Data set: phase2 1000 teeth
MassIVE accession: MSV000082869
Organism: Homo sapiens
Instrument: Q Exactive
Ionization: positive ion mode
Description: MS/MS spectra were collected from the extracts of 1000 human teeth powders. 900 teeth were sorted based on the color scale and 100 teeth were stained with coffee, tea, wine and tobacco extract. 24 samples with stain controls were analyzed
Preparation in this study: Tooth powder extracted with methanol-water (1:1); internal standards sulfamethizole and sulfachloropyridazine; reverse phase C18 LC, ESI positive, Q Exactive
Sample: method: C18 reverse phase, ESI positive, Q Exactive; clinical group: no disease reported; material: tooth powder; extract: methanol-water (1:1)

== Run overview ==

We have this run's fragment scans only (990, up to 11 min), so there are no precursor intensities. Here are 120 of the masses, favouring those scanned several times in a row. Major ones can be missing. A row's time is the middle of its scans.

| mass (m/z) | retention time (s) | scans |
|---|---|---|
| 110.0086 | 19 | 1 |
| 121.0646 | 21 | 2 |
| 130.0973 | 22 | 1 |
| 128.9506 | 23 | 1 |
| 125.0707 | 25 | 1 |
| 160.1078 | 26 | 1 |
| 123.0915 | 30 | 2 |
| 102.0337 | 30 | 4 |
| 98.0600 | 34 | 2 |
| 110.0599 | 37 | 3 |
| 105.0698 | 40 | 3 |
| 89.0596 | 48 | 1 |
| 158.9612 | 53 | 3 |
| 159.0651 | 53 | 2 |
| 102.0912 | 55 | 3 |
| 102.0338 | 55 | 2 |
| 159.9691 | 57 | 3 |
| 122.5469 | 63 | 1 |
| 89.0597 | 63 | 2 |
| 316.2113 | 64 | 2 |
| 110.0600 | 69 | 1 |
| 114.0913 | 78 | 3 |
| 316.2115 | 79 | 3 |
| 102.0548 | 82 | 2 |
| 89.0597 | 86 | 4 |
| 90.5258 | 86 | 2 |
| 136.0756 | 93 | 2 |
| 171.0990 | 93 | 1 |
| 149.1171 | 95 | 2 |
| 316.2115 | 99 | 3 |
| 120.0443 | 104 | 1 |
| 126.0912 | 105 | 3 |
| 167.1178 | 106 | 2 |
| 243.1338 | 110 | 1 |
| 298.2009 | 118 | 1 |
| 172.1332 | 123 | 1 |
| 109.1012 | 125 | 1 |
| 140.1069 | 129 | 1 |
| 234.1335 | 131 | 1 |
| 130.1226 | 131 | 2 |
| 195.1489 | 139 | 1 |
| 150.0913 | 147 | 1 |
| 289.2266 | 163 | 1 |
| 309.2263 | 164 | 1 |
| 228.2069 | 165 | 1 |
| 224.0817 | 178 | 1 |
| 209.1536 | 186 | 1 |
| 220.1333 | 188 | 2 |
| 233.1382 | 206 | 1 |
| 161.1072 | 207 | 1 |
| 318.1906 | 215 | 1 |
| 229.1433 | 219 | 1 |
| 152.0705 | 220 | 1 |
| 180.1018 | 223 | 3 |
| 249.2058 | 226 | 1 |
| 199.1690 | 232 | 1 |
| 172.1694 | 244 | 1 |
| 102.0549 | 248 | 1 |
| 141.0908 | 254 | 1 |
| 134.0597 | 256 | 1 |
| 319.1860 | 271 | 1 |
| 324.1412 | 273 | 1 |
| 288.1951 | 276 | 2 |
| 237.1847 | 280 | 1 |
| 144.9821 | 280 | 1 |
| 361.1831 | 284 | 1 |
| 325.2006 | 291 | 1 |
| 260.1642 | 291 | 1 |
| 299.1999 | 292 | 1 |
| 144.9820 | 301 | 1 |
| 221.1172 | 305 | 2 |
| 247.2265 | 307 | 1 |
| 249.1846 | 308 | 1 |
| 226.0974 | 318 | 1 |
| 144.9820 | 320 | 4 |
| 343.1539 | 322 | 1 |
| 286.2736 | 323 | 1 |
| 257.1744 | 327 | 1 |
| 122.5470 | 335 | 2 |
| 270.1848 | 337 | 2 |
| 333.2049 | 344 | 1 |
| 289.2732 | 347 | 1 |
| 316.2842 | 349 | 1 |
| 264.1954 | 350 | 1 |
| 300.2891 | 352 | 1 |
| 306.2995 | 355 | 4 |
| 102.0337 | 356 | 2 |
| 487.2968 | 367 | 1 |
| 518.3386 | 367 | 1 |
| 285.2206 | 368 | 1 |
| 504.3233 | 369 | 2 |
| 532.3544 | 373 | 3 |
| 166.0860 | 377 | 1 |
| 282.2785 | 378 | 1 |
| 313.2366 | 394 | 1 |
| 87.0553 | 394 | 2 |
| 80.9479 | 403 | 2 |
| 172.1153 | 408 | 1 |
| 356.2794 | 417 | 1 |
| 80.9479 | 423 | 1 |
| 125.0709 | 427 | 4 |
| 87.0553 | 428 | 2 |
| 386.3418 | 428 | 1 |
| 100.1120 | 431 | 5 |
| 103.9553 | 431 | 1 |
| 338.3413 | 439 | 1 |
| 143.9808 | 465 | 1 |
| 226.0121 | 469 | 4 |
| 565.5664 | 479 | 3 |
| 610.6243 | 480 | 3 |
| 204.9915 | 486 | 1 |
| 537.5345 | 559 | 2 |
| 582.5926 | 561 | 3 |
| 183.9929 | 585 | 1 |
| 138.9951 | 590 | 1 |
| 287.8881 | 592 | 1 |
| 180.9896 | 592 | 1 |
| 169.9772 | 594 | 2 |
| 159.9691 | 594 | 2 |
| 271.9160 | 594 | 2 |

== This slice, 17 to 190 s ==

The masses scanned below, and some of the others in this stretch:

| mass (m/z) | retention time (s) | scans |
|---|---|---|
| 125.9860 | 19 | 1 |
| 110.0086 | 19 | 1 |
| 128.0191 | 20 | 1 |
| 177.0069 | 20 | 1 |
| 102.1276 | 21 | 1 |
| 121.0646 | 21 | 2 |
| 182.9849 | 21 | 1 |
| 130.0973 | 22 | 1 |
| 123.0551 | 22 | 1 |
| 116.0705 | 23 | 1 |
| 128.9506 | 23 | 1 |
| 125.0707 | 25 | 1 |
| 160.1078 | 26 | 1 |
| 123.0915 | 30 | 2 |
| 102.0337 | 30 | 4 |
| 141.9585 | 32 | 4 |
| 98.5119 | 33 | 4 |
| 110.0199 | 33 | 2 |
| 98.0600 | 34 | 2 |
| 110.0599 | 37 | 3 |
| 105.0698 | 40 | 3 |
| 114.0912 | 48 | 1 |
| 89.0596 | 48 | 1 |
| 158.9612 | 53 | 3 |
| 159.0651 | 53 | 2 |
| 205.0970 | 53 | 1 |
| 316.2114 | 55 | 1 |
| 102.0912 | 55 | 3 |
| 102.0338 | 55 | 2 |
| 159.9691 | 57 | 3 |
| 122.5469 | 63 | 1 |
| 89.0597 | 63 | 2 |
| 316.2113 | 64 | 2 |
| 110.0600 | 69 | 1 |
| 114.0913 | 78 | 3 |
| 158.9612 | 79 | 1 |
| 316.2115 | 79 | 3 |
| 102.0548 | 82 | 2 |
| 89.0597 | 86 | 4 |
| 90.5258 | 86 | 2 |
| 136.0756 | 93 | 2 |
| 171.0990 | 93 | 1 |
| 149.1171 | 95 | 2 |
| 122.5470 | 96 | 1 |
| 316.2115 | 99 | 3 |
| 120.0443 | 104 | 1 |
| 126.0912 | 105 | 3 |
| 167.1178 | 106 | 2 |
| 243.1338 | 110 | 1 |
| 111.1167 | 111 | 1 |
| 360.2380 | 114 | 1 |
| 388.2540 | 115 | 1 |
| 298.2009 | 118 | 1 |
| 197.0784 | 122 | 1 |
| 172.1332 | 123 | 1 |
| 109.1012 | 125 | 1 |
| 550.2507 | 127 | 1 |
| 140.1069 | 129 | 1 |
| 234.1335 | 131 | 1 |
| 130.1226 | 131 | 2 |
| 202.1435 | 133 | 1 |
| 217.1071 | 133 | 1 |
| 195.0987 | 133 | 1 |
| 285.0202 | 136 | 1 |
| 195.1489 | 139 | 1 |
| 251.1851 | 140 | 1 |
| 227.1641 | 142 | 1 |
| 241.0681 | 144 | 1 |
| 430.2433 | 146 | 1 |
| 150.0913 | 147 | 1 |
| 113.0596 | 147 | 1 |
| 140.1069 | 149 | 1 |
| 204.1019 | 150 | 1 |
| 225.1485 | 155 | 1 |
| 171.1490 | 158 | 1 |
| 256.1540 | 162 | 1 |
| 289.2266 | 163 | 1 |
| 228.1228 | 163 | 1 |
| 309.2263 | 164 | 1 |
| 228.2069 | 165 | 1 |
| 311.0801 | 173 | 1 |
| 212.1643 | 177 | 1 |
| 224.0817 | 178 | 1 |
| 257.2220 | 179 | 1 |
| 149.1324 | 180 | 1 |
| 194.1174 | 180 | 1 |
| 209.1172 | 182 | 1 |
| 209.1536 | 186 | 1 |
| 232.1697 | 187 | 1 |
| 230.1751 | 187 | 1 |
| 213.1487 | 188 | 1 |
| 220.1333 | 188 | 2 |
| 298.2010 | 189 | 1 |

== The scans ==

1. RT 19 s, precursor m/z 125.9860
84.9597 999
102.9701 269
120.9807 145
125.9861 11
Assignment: Likely calcium adduct ion: CaC3H4NO2+. Confidence 0.65.

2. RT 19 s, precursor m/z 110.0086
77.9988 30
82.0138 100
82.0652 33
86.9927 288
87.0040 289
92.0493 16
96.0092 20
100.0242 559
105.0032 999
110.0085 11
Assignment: Likely magnesium adduct ion: MgC3H4NO2+. Confidence 0.96.

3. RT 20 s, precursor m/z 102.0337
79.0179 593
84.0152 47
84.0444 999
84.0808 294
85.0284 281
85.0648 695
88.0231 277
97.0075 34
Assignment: Unassigned.

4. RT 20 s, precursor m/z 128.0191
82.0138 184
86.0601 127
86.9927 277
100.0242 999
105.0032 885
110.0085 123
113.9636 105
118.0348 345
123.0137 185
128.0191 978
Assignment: Likely magnesium adduct ion: MgC3H6NO3+. Confidence 0.73.

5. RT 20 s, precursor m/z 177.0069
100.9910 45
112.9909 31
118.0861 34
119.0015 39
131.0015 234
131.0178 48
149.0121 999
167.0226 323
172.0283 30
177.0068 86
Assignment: Reads as metal adduct ion. Confidence 0.97.

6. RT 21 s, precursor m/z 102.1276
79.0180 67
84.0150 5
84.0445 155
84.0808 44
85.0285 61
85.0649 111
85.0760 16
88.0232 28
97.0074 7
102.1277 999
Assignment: Best ion formula, uncertain: C6H16N+.

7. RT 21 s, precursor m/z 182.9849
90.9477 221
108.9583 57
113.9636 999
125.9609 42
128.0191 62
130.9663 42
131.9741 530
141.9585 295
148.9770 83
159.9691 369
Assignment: Likely iron adduct ion: FeC5H7N2O2+. Confidence 0.91.

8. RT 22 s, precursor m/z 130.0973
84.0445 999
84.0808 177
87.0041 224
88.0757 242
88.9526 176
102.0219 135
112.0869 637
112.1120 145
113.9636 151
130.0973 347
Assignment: Likely formula C5H11N3O ([M+H]+, ion C5H12N3O+). Confidence 0.84.
Assigned peaks:
  130.0973: C5H12N3O+ precursor
  112.0869: C5H10N3+ (H2O lost)
  88.0757: C4H10NO+ (CH2N2 lost)
  84.0445: C4H6NO+ (CH6N2 lost)

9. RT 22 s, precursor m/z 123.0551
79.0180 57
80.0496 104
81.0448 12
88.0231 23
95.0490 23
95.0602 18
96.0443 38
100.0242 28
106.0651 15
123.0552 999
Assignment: Tentatively Nicotinamide, NC(=O)c1cccnc1 (C6H6N2O, [M+H]+). Confidence 0.64. Likely class: Pyridines and derivatives.
Assigned peaks:
  123.0552: C6H7N2O+ precursor
  96.0443: C5H6NO+ (HCN lost)
  95.0602: C5H7N2+ (CO lost)
  81.0448: C4H5N2+ (C2H2O lost)
  80.0496: C5H6N+ (HNCO lost)
  79.0180: C5H3O+ (CH4N2 lost)
Possible structures for C6H6N2O [M+H]+ (probability):
  Nicotinamide, NC(=O)c1cccnc1 (64%)
  Isonicotinamide, NC(=O)c1ccncc1 (8%)
  none of these (28%)

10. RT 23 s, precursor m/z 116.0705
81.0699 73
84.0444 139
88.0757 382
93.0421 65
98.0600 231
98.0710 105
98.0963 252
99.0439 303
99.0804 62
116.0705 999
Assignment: Likely formula C5H9NO2 ([M+H]+, ion C5H10NO2+). Confidence 0.78.
Assigned peaks:
  116.0705: C5H10NO2+ precursor
  99.0439: C5H7O2+ (NH3 lost)
  98.0600: C5H8NO+ (H2O lost)
  88.0757: C4H10NO+ (CO lost)
  84.0444: C4H6NO+ (CH4O lost)
Possible structures for C5H9NO2 [M+H]+ (probability):
  2-methoxy-3,4-dihydro-2H-pyrrol-5-ol, COC1CCC(O)=N1 (9%)
  methyl 4-iminobutanoate, COC(=O)CCC=N (3%)
  none of these (88%)

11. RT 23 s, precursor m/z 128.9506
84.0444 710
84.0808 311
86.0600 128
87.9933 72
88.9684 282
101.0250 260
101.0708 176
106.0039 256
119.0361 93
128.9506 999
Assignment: Unassigned.

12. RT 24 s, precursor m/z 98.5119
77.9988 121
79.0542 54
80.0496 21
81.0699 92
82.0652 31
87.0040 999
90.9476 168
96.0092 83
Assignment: No annotation.

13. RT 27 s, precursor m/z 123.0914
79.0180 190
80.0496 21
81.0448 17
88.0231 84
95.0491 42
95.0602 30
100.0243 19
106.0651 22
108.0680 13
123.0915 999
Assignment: Likely formula C7H10N2 ([M+H]+, ion C7H11N2+).

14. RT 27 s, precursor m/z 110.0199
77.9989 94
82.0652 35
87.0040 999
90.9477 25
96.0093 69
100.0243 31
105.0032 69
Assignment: Reads as inorganic or metal-containing ion. Confidence 0.92.

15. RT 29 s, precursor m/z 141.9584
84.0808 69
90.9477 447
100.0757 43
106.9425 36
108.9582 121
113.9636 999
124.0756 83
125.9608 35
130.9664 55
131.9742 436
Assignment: Likely iron adduct ion: FeC3H4NO2+. Confidence 0.97.

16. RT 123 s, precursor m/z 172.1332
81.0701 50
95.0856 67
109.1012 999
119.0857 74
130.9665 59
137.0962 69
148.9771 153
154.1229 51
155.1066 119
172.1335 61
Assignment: Likely formula C9H14O2 ([M+NH4]+, ion C9H18NO2+). Confidence 0.82.
Assigned peaks:
  172.1335: C9H18NO2+ precursor
  155.1066: C9H15O2+ (NH3 lost)
  154.1229: C9H16NO+ (H2O lost)
  137.0962: C9H13O+ (H2O + NH3 lost)
  119.0857: C9H11+ (2 H2O + NH3 lost)
  109.1012: C8H13+ (CH5NO2 lost)
  95.0856: C7H11+ (C2H7NO2 lost)
  81.0701: C6H9+ (C3H9NO2 lost)

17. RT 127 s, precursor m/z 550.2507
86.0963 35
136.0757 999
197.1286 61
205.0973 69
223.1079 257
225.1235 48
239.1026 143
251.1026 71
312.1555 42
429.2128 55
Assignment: Likely formula C25H35N5O9 ([M+H]+, ion C25H36N5O9+). Confidence 0.99. Likely class: Polypeptides.
Assigned peaks:
  312.1555: C14H22N3O5+
  251.1026: C12H15N2O4+
  239.1026: C11H15N2O4+
  225.1235: C11H17N2O3+
  223.1079: C11H15N2O3+
  205.0973: C11H13N2O2+
  197.1286: C10H17N2O2+
  136.0757: C8H10NO+
Possible structures for C25H35N5O9 [M+H]+ (probability):
  CC(C)CC(NC(=O)C1CCC(=O)N1)C(=O)NC(CO)C(=O)NC(Cc1ccc(O)cc1)C(=O)NCC(=O)O (in silico) (12%)
  CCC(C)C(NC(=O)C1CCC(=O)N1)C(=O)NC(CO)C(=O)NC(Cc1ccc(O)cc1)C(=O)NCC(=O)O (in silico) (4%)
  none of these (84%)

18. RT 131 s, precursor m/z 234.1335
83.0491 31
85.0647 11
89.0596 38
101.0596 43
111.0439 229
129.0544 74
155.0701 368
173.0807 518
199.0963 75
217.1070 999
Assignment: Composition C10H20NO5+; not identified further. Confidence 1.00.
Assigned peaks:
  217.1070: C10H17O5+ (NH3 lost)
  199.0963: C10H15O4+ (H2O + NH3 lost)
  173.0807: C8H13O4+ (C2H7NO lost)
  155.0701: C8H11O3+
  129.0544: C6H9O3+ (C4H11NO2 lost)
  111.0439: C6H7O2+
  101.0596: C5H9O2+ (C5H11NO3 lost)

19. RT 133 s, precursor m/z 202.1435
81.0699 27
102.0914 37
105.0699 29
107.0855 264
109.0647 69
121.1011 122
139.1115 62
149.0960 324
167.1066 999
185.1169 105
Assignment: Likely formula C10H16O3 ([M+NH4]+, ion C10H20NO3+). Confidence 0.99. Likely class: Lactones.
Assigned peaks:
  185.1169: C10H17O3+ (NH3 lost)
  167.1066: C10H15O2+ (H2O + NH3 lost)
  149.0960: C10H13O+ (2 H2O + NH3 lost)
  139.1115: C9H15O+ (CH5NO2 lost)
  121.1011: C9H13+
  109.0647: C7H9O+
  107.0855: C8H11+
Possible structures for C10H16O3 [M+NH4]+ (probability):
  CC(=O)CCCCC1CCC(=O)O1 (in silico) (17%)
  CC(=O)CCC1CC(=O)OC1(C)C (3%)
  6,6-dimethyl-5-(2-oxopropyl)oxan-2-one, CC(=O)CC1CCC(=O)OC1(C)C (3%)
  none of these (77%)

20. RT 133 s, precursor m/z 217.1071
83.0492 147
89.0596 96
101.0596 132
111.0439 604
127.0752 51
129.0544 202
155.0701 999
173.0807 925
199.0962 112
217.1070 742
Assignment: Composition C10H17O5+; not identified further. Confidence 0.99.
Assigned peaks:
  217.1070: C10H17O5+ precursor
  199.0962: C10H15O4+ (H2O lost)
  173.0807: C8H13O4+ (C2H4O lost)
  155.0701: C8H11O3+ (C2H6O2 lost)
  129.0544: C6H9O3+ (C4H8O2 lost)
  127.0752: C7H11O2+ (C3H6O3 lost)
  111.0439: C6H7O2+ (C4H10O3 lost)
  101.0596: C5H9O2+ (C5H8O3 lost)
  89.0596: C4H9O2+ (C6H8O3 lost)
  83.0492: C5H7O+ (C5H10O4 lost)

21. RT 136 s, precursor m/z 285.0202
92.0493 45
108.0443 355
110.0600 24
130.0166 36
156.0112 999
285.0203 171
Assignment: C10H9ClN4O2S, seen as [M+H]+. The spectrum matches Sulfachloropyridazine, Nc1ccc(S(=O)(=O)Nc2ccc(Cl)nn2)cc1 (MSI level 2). (Benzenoids / Benzene and substituted derivatives).
Assigned peaks:
  285.0203: C10H10ClN4O2S+ precursor
  156.0112: C6H6NO2S+ from *S(=O)(=O)c1ccc(N)cc1
  130.0166: C4H5ClN3+ from *Nc1ccc(Cl)nn1
  110.0600: C6H8NO+ (C4H2ClN3OS lost)
  108.0443: C6H6NO+ (C4H4ClN3OS lost)
  92.0493: C6H6N+ from *c1ccc(N)cc1

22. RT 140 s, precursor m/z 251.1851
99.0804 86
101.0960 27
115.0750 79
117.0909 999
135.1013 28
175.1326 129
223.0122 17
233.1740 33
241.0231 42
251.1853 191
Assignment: Likely formula C12H26O5 ([M+H]+, ion C12H27O5+). Confidence 1.00. Likely class: Organooxygen compounds.
Assigned peaks:
  251.1853: C12H27O5+ precursor
  175.1326: C9H19O3+ (C3H8O2 lost)
  117.0909: C6H13O2+ (C6H14O3 lost)
  115.0750: C6H11O2+
  99.0804: C6H11O+
Possible structures for C12H26O5 [M+H]+ (probability):
  CC(O)COCC(C)OC(C)COCC(C)O (29%)
  Tetrapropylene glycol, CC(O)COC(C)COC(C)COC(C)CO (18%)
  CC(O)COC(C)COCC(C)OCC(C)O (17%)
  1-[2-[2-(2-hydroxypropoxy)propoxy]propoxy]propan-2-ol, CC(O)COCC(C)OCC(C)OCC(C)O (9%)
  3-[3-[3-(3-hydroxypropoxy)propoxy]propoxy]propan-1-ol, OCCCOCCCOCCCOCCCO (9%)
  none of these (18%)

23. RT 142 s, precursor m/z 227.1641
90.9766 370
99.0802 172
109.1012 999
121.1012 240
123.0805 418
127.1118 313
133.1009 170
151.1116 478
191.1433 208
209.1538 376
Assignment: Likely formula C13H22O3 ([M+H]+, ion C13H23O3+). Confidence 0.88.
Assigned peaks:
  209.1538: C13H21O2+ (H2O lost)
  191.1433: C13H19O+ (2 H2O lost)
  151.1116: C10H15O+ (C3H8O2 lost)
  133.1009: C10H13+
  127.1118: C8H15O+ (C5H8O2 lost)
  123.0805: C8H11O+ (C5H12O2 lost)
  121.1012: C9H13+ (C4H10O3 lost)
  109.1012: C8H13+ (C5H10O3 lost)
  99.0802: C6H11O+ (C7H12O2 lost)
Possible structures for C13H22O3 [M+H]+ (probability):
  6,6-dimethyl-2,5,10-undecanetrione, CC(=O)CCCC(C)(C)C(=O)CCC(C)=O (19%)
  none of these (81%)

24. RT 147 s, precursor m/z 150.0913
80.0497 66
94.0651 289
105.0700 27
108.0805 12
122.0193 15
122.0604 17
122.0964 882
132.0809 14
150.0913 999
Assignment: Composition C9H12NO+; not identified further. Confidence 1.00.
Assigned peaks:
  150.0913: C9H12NO+ precursor
  122.0964: C8H12N+ (CO lost)
  94.0651: C6H8N+ (C3H4O lost)
  80.0497: C5H6N+ (C4H6O lost)

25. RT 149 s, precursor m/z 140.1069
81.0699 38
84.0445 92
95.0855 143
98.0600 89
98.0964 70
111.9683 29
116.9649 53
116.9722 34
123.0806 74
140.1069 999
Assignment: Composition C8H14NO+; not identified further. Confidence 1.00.
Assigned peaks:
  140.1069: C8H14NO+ precursor
  123.0806: C8H11O+ (NH3 lost)
  98.0964: C6H12N+ (C2H2O lost)
  98.0600: C5H8NO+ (C3H6 lost)
  95.0855: C7H11+ (CH3NO lost)
  84.0445: C4H6NO+ (C4H8 lost)
  81.0699: C6H9+ (C2H5NO lost)

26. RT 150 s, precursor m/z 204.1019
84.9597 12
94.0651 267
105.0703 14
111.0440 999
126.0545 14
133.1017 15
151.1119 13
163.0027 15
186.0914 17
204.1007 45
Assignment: Composition C12H14NO2+; not identified further. Confidence 0.99.
Assigned peaks:
  204.1007: C12H14NO2+ precursor
  111.0440: C6H7O2+ (C6H7N lost)
  94.0651: C6H8N+ (C6H6O2 lost)
Possible structures for C12H13NO2 [M+H]+ (probability):
  [5-(anilinomethyl)furan-2-yl]methanol, OCc1ccc(CNc2ccccc2)o1 (18%)
  none of these (82%)

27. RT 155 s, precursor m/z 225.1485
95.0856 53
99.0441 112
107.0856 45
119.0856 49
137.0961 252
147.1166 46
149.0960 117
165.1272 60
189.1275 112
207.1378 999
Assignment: Likely formula C13H20O3 ([M+H]+, ion C13H21O3+). Confidence 0.89.
Assigned peaks:
  207.1378: C13H19O2+ (H2O lost)
  189.1275: C13H17O+ (2 H2O lost)
  165.1272: C11H17O+ (C2H4O2 lost)
  149.0960: C10H13O+ (C3H8O2 lost)
  147.1166: C11H15+ (C2H6O3 lost)
  137.0961: C9H13O+ (C4H8O2 lost)
  119.0856: C9H11+ (C4H10O3 lost)
  107.0856: C8H11+ (C5H10O3 lost)
  99.0441: C5H7O2+ (C8H14O lost)
  95.0856: C7H11+ (C6H10O3 lost)

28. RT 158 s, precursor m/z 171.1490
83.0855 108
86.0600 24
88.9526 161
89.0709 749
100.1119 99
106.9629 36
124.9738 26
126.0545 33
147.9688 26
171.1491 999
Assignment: Likely formula C9H18N2O ([M+H]+, ion C9H19N2O+). Confidence 0.95.
Assigned peaks:
  171.1491: C9H19N2O+ precursor
  100.1119: C6H14N+ (C3H5NO lost)
  89.0709: C3H9N2O+ (C6H10 lost)
  83.0855: C6H11+ (C3H8N2O lost)
Possible structures for C9H18N2O [M+H]+ (probability):
  2-amino-N-cyclohexylpropanamide, CC(N)C(=O)NC1CCCCC1 (14%)
  1-Cyclohexyl-3-ethylurea, CCNC(=O)NC1CCCCC1 (6%)
  none of these (80%)

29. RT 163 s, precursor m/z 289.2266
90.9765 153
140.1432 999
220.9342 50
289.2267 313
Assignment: C18H28N2O, seen as [M+H]+; assigned to Bupivacaine, CCCCN1CCCCC1C(=O)Nc1c(C)cccc1C. Confidence 0.92. Likely class: Carboxylic acids and derivatives.
Assigned peaks:
  289.2267: C18H29N2O+ precursor
  140.1432: C9H18N+ from *C1CCCCN1CCCC
Possible structures for C18H28N2O [M+H]+ (probability):
  Bupivacaine, CCCCN1CCCCC1C(=O)Nc1c(C)cccc1C (92%)
  none of these (8%)

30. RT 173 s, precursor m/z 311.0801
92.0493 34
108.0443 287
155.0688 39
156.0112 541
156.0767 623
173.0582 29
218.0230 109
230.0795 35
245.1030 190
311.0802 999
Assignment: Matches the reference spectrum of Sulfadimethoxine. Formula C12H14N4O4S, ion [M+H]+, structure COc1cc(NS(=O)(=O)c2ccc(N)cc2)nc(OC)n1. (Benzene and substituted derivatives).
Assigned peaks:
  311.0802: C12H15N4O4S+ precursor
  245.1030: C12H13N4O2+ (H2O2S lost)
  218.0230: C6H8N3O4S+ from *S(=O)(=O)Nc1cc(OC)nc(OC)n1
  156.0767: C6H10N3O2+ from *Nc1cc(OC)nc(OC)n1
  156.0112: C6H6NO2S+ from *S(=O)(=O)c1ccc(N)cc1
  108.0443: C6H6NO+
  92.0493: C6H6N+ from *c1ccc(N)cc1

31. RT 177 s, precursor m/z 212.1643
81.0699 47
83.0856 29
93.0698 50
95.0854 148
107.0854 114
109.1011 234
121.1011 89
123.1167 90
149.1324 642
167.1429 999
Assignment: Composition C12H22NO2+; not identified further. Confidence 1.00.
Assigned peaks:
  167.1429: C11H19O+ (CH3NO lost)
  149.1324: C11H17+ (CH5NO2 lost)
  123.1167: C9H15+ (C3H7NO2 lost)
  121.1011: C9H13+ (C3H9NO2 lost)
  109.1011: C8H13+ (C4H9NO2 lost)
  107.0854: C8H11+ (C4H11NO2 lost)
  95.0854: C7H11+ (C5H11NO2 lost)
  93.0698: C7H9+ (C5H13NO2 lost)
  81.0699: C6H9+ (C6H13NO2 lost)

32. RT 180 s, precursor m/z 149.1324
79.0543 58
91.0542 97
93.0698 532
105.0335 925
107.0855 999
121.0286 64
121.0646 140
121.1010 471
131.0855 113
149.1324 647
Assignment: Composition C11H17+; not identified further. Confidence 1.00.
Assigned peaks:
  149.1324: C11H17+ precursor
  121.1010: C9H13+ (C2H4 lost)
  107.0855: C8H11+ (C3H6 lost)
  93.0698: C7H9+ (C4H8 lost)
  91.0542: C7H7+ (C4H10 lost)
  79.0543: C6H7+ (C5H10 lost)

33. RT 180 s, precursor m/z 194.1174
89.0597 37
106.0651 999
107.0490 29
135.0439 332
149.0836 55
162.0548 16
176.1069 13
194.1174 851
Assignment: Likely formula C11H15NO2 ([M+H]+, ion C11H16NO2+). Confidence 0.99.
Assigned peaks:
  194.1174: C11H16NO2+ precursor
  135.0439: C8H7O2+ (C3H9N lost)
  106.0651: C7H8N+ (C4H8O2 lost)
Possible structures for C11H15NO2 [M+H]+ (probability):
  ethyl 3-(4-aminophenyl)propanoate, CCOC(=O)CCc1ccc(N)cc1 (12%)
  none of these (88%)

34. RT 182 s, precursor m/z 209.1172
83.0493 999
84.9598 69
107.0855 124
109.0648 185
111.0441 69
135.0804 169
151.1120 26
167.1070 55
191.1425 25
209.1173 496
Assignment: Composition C12H17O3+; not identified further. Confidence 0.99.
Assigned peaks:
  209.1173: C12H17O3+ precursor
  167.1070: C10H15O2+ (C2H2O lost)
  135.0804: C9H11O+ (C3H6O2 lost)
  111.0441: C6H7O2+ (C6H10O lost)
  109.0648: C7H9O+ (C5H8O2 lost)
  107.0855: C8H11+ (C4H6O3 lost)
  83.0493: C5H7O+ (C7H10O2 lost)

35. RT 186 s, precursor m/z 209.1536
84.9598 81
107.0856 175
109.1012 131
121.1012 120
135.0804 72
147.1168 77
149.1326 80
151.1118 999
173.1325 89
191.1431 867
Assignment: Composition C13H21O2+; not identified further. Confidence 1.00.
Assigned peaks:
  191.1431: C13H19O+ (H2O lost)
  173.1325: C13H17+ (2 H2O lost)
  151.1118: C10H15O+ (C3H6O lost)
  149.1326: C11H17+ (C2H4O2 lost)
  147.1168: C11H15+ (C2H6O2 lost)
  135.0804: C9H11O+ (C4H10O lost)
  121.1012: C9H13+ (C4H8O2 lost)
  109.1012: C8H13+ (C5H8O2 lost)
  107.0856: C8H11+ (C5H10O2 lost)

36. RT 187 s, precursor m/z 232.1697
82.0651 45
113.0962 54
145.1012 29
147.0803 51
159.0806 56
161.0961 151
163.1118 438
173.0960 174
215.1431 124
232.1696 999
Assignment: Composition C15H22NO+; not identified further. Confidence 0.95.
Assigned peaks:
  232.1696: C15H22NO+ precursor
  215.1431: C15H19O+ (NH3 lost)
  173.0960: C12H13O+ (C3H9N lost)
  163.1118: C11H15O+ (C4H7N lost)
  161.0961: C11H13O+ (C4H9N lost)
  159.0806: C11H11O+ (C4H11N lost)
  147.0803: C10H11O+ (C5H11N lost)
  145.1012: C11H13+ (C4H9NO lost)
  113.0962: C7H13O+ (C8H9N lost)
  82.0651: C5H8N+ (C10H14O lost)

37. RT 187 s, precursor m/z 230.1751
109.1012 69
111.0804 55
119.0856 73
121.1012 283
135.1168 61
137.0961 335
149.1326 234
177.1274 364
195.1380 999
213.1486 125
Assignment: Likely formula C12H20O3 ([M+NH4]+, ion C12H24NO3+). Confidence 0.97. Likely class: Lactones.
Assigned peaks:
  213.1486: C12H21O3+ (NH3 lost)
  195.1380: C12H19O2+ (H2O + NH3 lost)
  177.1274: C12H17O+ (2 H2O + NH3 lost)
  149.1326: C11H17+
  137.0961: C9H13O+
  135.1168: C10H15+
  121.1012: C9H13+
  119.0856: C9H11+
  111.0804: C7H11O+ (C5H13NO2 lost)
  109.1012: C8H13+ (C4H11NO3 lost)

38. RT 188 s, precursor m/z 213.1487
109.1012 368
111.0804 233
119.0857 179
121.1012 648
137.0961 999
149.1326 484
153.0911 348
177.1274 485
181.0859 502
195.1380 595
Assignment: Elutes with scan 37, and together they fit one molecule, C12H20O3, as [M+NH4]+ there and [M+H]+ here. So this ion is probably C12H21O3+.
Assigned peaks:
  195.1380: C12H19O2+ (H2O lost)
  177.1274: C12H17O+ (2 H2O lost)
  153.0911: C9H13O2+ (C3H8O lost)
  149.1326: C11H17+ (CH2O2 + H2O lost)
  137.0961: C9H13O+ (C3H8O2 lost)
  121.1012: C9H13+ (C3H8O3 lost)
  119.0857: C9H11+
  111.0804: C7H11O+ (C5H10O2 lost)
  109.1012: C8H13+ (C4H8O3 lost)

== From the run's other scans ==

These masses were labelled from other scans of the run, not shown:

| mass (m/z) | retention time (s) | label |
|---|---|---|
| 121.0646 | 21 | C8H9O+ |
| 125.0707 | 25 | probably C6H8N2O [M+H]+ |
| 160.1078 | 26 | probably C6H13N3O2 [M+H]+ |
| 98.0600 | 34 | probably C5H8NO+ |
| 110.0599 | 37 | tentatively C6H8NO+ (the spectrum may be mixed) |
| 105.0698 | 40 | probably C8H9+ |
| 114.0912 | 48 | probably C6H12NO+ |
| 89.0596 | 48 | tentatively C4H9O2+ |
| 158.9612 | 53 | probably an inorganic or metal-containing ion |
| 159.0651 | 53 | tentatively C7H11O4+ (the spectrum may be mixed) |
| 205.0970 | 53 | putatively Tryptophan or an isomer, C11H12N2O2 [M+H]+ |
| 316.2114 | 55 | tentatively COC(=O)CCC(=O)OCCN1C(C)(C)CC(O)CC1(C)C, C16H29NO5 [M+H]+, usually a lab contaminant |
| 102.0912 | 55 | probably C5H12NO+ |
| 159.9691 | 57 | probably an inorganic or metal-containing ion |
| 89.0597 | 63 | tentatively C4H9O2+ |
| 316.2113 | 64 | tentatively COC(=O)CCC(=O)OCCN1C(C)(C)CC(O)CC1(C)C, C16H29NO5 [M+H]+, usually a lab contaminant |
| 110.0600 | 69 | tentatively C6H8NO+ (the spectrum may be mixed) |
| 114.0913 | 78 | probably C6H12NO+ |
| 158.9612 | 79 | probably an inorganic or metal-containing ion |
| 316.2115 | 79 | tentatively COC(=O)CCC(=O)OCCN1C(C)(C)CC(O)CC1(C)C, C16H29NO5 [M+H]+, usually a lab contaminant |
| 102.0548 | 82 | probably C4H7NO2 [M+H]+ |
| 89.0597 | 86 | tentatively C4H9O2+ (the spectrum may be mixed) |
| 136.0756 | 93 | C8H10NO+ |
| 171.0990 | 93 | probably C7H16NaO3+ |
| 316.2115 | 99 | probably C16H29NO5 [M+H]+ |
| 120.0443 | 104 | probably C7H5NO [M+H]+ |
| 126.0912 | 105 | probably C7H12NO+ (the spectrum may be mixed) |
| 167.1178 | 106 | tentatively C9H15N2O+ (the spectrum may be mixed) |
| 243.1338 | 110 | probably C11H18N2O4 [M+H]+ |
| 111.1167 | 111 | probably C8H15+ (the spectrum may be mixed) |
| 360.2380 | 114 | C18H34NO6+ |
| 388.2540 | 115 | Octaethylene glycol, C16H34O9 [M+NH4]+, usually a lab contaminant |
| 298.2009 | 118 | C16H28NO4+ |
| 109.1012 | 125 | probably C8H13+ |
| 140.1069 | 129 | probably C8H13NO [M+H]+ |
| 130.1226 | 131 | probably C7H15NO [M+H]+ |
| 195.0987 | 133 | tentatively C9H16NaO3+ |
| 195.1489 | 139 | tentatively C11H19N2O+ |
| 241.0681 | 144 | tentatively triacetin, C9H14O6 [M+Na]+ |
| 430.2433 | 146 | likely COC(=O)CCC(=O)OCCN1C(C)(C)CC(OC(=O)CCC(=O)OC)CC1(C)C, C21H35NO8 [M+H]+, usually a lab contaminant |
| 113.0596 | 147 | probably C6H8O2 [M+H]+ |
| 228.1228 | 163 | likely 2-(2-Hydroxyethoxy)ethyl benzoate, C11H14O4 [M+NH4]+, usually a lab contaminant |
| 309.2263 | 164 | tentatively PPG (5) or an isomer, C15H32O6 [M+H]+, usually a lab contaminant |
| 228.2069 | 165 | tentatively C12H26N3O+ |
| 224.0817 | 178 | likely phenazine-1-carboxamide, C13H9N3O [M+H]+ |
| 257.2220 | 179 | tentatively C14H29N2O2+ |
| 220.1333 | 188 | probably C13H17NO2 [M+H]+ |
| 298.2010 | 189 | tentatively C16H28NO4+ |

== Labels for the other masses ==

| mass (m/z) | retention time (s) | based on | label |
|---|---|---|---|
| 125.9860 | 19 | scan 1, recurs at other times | probably a calcium adduct ion (perhaps background, or a peak's tail) |
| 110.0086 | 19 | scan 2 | probably a magnesium adduct ion |
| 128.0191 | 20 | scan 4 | probably a magnesium adduct ion |
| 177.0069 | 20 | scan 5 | probably a metal adduct ion |
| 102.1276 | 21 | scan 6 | tentatively C6H16N+ |
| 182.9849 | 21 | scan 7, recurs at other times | probably an iron adduct ion (perhaps background, or a peak's tail) |
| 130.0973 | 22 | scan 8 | probably C5H11N3O [M+H]+ |
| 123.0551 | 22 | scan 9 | tentatively Nicotinamide, C6H6N2O [M+H]+ |
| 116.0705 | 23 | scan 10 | probably C5H9NO2 [M+H]+ |
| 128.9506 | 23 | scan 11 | unknown |
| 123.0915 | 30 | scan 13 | probably C7H10N2 [M+H]+ |
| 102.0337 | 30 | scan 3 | unknown |
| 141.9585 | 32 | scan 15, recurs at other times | probably an iron adduct ion (perhaps background, or a peak's tail) |
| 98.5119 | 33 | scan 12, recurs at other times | unknown (perhaps background, or a peak's tail) |
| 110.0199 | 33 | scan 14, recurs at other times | probably an inorganic or metal-containing ion (perhaps background, or a peak's tail) |
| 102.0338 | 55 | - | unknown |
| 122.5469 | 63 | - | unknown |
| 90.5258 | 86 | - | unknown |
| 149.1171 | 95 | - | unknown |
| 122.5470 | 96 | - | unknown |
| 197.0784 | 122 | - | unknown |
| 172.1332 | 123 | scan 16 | probably C9H14O2 [M+NH4]+ |
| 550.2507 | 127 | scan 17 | probably C25H35N5O9 [M+H]+ |
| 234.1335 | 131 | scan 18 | C10H20NO5+ |
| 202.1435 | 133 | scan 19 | probably C10H16O3 [M+NH4]+ |
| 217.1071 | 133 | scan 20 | C10H17O5+ |
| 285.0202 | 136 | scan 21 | putatively Sulfachloropyridazine, C10H9ClN4O2S [M+H]+, often an added standard |
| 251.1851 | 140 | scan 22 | probably C12H26O5 [M+H]+ |
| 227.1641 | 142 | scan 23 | probably C13H22O3 [M+H]+ |
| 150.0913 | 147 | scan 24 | C9H12NO+ |
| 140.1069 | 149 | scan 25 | C8H14NO+ |
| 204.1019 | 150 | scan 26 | C12H14NO2+ |
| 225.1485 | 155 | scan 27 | probably C13H20O3 [M+H]+ |
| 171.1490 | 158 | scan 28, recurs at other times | probably C9H18N2O [M+H]+ (perhaps background, or a peak's tail) |
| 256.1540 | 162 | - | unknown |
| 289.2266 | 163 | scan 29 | Bupivacaine, C18H28N2O [M+H]+ |
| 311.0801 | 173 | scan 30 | putatively Sulfadimethoxine, C12H14N4O4S [M+H]+, often an added standard |
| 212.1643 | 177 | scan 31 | C12H22NO2+ |
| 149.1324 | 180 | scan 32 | C11H17+ |
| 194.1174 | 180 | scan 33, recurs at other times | probably C11H15NO2 [M+H]+ (perhaps background, or a peak's tail) |
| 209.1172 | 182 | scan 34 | C12H17O3+ |
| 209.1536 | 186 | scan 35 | C13H21O2+ |
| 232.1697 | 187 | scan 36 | C15H22NO+ |
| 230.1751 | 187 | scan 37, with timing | probably [M+NH4]+ of the molecule that gives 213.1487 (C12H20O3) |
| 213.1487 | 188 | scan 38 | probably C12H20O3 [M+H]+ |

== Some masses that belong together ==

- At 188 s, 2 masses probably come from one molecule, C12H20O3: 213.1487 [M+H]+ and 230.1751 [M+NH4]+.